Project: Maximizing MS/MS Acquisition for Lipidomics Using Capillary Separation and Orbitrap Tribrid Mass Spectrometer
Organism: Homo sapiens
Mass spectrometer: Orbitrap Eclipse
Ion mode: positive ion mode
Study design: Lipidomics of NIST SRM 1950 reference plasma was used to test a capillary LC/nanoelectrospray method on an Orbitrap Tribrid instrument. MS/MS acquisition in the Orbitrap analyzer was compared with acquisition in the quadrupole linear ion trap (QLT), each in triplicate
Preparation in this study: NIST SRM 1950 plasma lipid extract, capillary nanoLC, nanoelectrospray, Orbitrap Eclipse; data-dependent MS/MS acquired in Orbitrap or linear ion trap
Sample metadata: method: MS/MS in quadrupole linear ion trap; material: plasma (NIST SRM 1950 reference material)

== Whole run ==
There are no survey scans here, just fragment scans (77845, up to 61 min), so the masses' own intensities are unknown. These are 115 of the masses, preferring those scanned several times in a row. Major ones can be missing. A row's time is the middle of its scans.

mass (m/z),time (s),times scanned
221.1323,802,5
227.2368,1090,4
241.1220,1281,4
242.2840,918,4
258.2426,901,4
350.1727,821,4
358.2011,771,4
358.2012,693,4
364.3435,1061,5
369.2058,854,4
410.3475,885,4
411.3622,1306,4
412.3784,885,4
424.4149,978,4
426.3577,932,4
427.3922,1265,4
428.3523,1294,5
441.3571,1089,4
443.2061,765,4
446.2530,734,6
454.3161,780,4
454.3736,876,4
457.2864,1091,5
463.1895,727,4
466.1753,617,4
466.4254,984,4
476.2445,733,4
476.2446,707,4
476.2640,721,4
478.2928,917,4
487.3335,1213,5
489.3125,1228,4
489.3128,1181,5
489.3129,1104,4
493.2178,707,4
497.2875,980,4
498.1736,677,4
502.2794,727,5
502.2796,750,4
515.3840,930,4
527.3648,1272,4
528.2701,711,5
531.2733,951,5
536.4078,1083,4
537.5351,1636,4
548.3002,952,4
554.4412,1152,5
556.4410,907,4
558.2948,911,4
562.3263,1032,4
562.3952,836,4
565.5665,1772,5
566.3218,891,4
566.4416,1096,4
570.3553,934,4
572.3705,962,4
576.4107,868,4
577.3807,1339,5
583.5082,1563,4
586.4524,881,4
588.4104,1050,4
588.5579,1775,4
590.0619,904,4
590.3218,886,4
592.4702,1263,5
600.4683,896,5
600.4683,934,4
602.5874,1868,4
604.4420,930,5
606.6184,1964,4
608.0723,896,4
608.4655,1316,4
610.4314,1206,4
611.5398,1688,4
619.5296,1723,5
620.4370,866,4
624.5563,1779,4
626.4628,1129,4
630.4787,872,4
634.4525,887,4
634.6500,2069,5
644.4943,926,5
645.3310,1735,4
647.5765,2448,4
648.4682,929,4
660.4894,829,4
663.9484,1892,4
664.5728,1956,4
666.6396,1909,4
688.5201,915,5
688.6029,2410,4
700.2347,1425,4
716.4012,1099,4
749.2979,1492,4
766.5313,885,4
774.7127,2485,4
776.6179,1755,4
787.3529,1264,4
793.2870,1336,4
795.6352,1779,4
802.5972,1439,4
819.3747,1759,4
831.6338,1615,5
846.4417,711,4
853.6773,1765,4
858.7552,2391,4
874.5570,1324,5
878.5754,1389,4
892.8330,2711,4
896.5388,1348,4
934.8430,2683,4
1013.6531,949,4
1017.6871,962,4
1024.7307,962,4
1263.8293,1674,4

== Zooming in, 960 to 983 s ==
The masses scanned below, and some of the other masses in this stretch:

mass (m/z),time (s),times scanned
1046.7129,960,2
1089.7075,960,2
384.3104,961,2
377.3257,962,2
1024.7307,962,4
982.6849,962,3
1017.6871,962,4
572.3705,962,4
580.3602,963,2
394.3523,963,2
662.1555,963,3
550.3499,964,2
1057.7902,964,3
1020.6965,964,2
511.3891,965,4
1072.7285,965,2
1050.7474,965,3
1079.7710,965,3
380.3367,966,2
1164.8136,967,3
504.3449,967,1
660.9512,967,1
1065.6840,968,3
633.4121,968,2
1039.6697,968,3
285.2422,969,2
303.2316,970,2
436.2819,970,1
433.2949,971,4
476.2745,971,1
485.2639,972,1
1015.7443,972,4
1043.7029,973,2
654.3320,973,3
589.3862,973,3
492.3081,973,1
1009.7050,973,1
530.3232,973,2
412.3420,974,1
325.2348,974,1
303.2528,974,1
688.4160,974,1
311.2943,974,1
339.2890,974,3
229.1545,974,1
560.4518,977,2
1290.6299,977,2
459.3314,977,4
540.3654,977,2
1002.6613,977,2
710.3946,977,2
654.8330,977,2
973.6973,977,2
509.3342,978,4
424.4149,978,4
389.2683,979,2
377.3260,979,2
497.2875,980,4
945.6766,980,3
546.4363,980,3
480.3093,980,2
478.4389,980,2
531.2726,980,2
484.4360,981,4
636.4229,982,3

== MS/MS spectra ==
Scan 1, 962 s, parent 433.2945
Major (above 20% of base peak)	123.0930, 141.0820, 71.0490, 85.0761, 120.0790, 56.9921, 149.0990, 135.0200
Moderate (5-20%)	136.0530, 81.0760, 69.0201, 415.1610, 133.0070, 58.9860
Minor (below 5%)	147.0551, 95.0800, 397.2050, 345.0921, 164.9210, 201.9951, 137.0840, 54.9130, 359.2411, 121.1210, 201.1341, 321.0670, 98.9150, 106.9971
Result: Unassigned.

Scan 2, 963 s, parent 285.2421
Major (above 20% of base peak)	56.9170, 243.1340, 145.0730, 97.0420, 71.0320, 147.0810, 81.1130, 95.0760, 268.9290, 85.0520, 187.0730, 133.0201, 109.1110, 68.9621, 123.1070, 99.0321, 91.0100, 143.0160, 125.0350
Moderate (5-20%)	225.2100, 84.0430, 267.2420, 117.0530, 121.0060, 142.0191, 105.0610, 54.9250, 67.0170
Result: Composition C17H33O3+; not identified further. A better scan would help confirm this. Much of the strong signal is not assigned to this ion.

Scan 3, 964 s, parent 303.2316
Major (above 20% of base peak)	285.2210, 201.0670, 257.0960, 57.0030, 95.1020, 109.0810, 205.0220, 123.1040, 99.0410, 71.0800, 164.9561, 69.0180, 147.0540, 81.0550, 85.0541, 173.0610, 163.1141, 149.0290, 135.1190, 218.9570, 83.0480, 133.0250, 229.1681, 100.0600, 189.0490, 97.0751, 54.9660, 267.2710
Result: Composition C20H31O2+; not identified further. Much of the strong signal is not assigned to this ion.

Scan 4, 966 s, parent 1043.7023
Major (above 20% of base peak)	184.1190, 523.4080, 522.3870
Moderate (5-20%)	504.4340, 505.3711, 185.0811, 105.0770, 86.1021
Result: Composition C52H105N2O14P2+; not identified further. A better scan would help confirm this.

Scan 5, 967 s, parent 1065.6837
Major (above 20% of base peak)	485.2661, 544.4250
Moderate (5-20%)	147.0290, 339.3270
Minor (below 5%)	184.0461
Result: Likely the lipid LPC 18:1 (C26H52NO7P, [2M+Na]+). Another ion of the same compound would help confirm this. Confidence 0.77.

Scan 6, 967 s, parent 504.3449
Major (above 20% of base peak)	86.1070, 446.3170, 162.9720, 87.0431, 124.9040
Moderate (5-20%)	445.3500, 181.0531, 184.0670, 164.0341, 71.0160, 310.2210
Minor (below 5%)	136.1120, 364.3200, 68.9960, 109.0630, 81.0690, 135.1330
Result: Ion formula probably C26H51NO6P+. Much of the strong signal is not assigned to this ion.

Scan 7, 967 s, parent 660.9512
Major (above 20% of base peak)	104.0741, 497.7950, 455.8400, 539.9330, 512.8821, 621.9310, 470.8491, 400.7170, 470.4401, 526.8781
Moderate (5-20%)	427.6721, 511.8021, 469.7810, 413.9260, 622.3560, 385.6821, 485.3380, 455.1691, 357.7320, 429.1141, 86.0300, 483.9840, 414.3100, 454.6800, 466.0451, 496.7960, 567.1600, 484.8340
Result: Likely inorganic or metal-containing ion. Confidence 0.65.

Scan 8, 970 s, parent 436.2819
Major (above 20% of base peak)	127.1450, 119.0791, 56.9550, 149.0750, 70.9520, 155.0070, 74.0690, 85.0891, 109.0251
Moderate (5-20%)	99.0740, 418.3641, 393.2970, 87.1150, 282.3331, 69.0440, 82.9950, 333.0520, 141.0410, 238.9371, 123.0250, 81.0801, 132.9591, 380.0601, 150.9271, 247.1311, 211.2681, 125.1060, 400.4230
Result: No confident match or formula.

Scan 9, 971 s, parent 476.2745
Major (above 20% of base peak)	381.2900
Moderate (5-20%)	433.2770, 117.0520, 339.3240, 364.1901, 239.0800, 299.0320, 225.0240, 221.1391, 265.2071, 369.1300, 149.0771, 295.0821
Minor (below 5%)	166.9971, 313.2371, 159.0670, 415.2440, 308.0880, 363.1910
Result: Ion formula probably C21H44NNaO7P+. Another ion of the same compound would help confirm this. Much of the strong signal is not assigned to this ion.

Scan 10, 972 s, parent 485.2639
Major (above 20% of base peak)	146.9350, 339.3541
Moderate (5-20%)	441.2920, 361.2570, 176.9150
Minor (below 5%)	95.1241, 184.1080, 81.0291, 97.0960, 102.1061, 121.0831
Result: Ion formula probably C23H43NaO7P+. Another ion of the same compound would help confirm this.

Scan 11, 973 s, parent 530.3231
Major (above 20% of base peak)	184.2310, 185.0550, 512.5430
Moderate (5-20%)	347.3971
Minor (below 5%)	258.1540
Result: Ion formula probably C27H49NO7P+. A better scan would help confirm this. Much of the strong signal is not assigned to this ion.

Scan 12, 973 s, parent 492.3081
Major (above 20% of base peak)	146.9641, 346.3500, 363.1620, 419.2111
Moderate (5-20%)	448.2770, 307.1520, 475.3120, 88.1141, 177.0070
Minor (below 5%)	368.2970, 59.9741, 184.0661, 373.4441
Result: Ion formula probably C24H47NO7P+. Another ion of the same compound would help confirm this.

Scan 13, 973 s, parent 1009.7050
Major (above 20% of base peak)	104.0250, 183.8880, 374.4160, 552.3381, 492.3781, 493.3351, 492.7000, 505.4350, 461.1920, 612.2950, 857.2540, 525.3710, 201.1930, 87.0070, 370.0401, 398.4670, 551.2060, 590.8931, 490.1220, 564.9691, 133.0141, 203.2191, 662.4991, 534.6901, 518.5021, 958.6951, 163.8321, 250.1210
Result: No confident match or formula.

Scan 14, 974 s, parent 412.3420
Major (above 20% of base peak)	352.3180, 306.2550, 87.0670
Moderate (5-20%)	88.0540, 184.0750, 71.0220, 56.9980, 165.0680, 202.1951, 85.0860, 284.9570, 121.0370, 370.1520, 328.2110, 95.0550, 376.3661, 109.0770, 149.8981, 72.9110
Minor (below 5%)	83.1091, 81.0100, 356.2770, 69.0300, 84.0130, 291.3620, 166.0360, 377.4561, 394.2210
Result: Ion formula probably C24H46NO4+.

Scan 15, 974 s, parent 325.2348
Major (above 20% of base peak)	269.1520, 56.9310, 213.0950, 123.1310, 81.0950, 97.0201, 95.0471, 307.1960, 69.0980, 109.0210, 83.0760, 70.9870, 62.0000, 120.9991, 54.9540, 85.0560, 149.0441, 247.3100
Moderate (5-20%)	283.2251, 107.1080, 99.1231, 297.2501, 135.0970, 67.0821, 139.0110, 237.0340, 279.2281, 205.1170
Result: Mass differences fit CH2O2 to 279.2281.

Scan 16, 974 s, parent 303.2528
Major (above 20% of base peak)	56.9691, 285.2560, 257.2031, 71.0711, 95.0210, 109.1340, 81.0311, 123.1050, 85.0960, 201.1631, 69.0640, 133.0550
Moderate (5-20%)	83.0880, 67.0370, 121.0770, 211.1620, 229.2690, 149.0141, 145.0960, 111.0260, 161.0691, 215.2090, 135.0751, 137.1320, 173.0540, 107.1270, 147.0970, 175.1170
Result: Ion formula probably C17H35O4+. A better scan would help confirm this. Much of the strong signal is not assigned to this ion.

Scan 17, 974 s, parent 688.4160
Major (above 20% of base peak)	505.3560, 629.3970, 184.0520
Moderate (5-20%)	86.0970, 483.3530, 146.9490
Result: Likely the lipid PC 25:1;O2 (C33H64NO10P, [M+Na]+). Confidence 0.80.
Peaks:
- 86.0970 = C5H12N+

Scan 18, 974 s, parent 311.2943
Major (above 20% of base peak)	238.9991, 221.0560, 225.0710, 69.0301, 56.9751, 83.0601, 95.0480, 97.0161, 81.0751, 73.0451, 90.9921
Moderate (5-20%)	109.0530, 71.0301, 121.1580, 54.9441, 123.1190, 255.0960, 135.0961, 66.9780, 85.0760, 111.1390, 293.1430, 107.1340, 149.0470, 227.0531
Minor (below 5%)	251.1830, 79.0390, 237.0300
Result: No confident match or formula.

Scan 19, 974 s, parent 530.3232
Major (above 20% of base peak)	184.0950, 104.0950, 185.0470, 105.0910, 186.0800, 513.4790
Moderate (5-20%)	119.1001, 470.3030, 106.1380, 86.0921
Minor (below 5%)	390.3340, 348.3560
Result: Composition C27H49NO7P+; not identified further. A better scan would help confirm this.

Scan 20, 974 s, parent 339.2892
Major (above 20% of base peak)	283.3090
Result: Composition C21H39O3+; not identified further. A better scan would help confirm this. Much of the strong signal is not assigned to this ion.

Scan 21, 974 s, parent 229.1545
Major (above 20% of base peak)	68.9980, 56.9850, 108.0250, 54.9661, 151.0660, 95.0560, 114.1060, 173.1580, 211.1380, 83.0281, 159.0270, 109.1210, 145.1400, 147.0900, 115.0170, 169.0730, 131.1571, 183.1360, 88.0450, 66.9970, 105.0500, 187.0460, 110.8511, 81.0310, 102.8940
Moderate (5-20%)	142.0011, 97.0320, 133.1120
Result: Ion formula probably C11H21N2O3+. A better scan would help confirm this.

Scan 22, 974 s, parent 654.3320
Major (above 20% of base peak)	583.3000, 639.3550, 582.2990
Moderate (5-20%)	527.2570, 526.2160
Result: Ion formula probably C33H54NO8P2+. A better scan would help confirm this.

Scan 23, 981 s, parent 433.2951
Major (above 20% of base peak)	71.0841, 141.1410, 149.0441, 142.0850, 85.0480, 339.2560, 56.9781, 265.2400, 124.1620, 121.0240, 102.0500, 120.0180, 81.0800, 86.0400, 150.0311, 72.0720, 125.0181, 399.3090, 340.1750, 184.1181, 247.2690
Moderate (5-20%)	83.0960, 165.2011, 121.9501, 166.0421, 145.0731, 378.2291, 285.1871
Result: Composition C26H41O5+; not identified further. A better scan would help confirm this. Much of the strong signal is not assigned to this ion.

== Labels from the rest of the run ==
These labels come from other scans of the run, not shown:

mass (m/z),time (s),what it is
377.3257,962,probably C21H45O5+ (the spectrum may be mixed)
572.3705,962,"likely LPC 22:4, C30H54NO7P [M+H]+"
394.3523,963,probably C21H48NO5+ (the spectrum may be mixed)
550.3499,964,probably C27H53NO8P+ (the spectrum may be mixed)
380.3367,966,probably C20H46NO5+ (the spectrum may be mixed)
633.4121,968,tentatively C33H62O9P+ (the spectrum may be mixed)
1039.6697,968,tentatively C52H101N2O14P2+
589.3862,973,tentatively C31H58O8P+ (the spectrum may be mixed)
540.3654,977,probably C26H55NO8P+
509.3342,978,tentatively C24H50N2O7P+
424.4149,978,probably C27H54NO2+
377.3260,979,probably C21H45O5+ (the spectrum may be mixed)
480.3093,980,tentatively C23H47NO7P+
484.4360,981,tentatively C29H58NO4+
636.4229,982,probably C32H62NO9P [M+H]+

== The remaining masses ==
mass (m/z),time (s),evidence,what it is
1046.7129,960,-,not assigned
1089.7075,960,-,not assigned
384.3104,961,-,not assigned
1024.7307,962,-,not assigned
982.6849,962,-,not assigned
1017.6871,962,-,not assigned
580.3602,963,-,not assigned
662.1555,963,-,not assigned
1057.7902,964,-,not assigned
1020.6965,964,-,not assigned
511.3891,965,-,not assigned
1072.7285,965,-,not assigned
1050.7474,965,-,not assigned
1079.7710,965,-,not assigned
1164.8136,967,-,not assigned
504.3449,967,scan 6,tentatively C26H51NO6P+ (the spectrum may be mixed)
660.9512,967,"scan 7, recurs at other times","probably an inorganic or metal-containing ion (perhaps background, or a peak's tail)"
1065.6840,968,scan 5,"likely LPC 18:1, C26H52NO7P [2M+Na]+"
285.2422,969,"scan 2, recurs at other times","probably C17H33O3+ (the spectrum may be mixed) (perhaps background, or a peak's tail)"
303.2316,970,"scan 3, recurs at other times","probably C20H31O2+ (the spectrum may be mixed) (perhaps background, or a peak's tail)"
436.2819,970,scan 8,not assigned
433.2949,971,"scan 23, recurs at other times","probably C26H41O5+ (the spectrum may be mixed) (perhaps background, or a peak's tail)"
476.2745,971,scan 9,tentatively C21H44NNaO7P+ (the spectrum may be mixed)
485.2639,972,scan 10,tentatively C23H43NaO7P+
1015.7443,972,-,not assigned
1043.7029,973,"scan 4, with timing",probably [2M+H]+ of the molecule that gives 1065.6840 (likely LPC 18:1)
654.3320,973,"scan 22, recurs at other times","tentatively C33H54NO8P2+ (perhaps background, or a peak's tail)"
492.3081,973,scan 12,tentatively C24H47NO7P+
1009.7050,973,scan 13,not assigned
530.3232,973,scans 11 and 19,tentatively C27H49NO7P+ (the spectrum may be mixed)
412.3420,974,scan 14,tentatively C24H46NO4+
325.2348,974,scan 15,not assigned
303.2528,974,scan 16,tentatively C17H35O4+ (the spectrum may be mixed)
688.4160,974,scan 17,"likely PC 25:1;O2, C33H64NO10P [M+Na]+"
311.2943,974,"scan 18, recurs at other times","not assigned (perhaps background, or a peak's tail)"
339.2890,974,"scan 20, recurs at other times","probably C21H39O3+ (the spectrum may be mixed) (perhaps background, or a peak's tail)"
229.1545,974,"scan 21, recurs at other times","tentatively C11H21N2O3+ (perhaps background, or a peak's tail)"
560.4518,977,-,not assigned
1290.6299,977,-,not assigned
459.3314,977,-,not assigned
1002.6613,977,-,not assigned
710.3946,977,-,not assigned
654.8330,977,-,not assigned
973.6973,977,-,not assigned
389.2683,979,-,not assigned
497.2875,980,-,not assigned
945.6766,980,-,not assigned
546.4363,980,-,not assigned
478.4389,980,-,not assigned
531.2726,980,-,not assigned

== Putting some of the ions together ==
- At 968 s, 2 masses probably come from one molecule, likely LPC 18:1 (C26H52NO7P): 1065.6840 [2M+Na]+ and 1043.7029 [2M+H]+.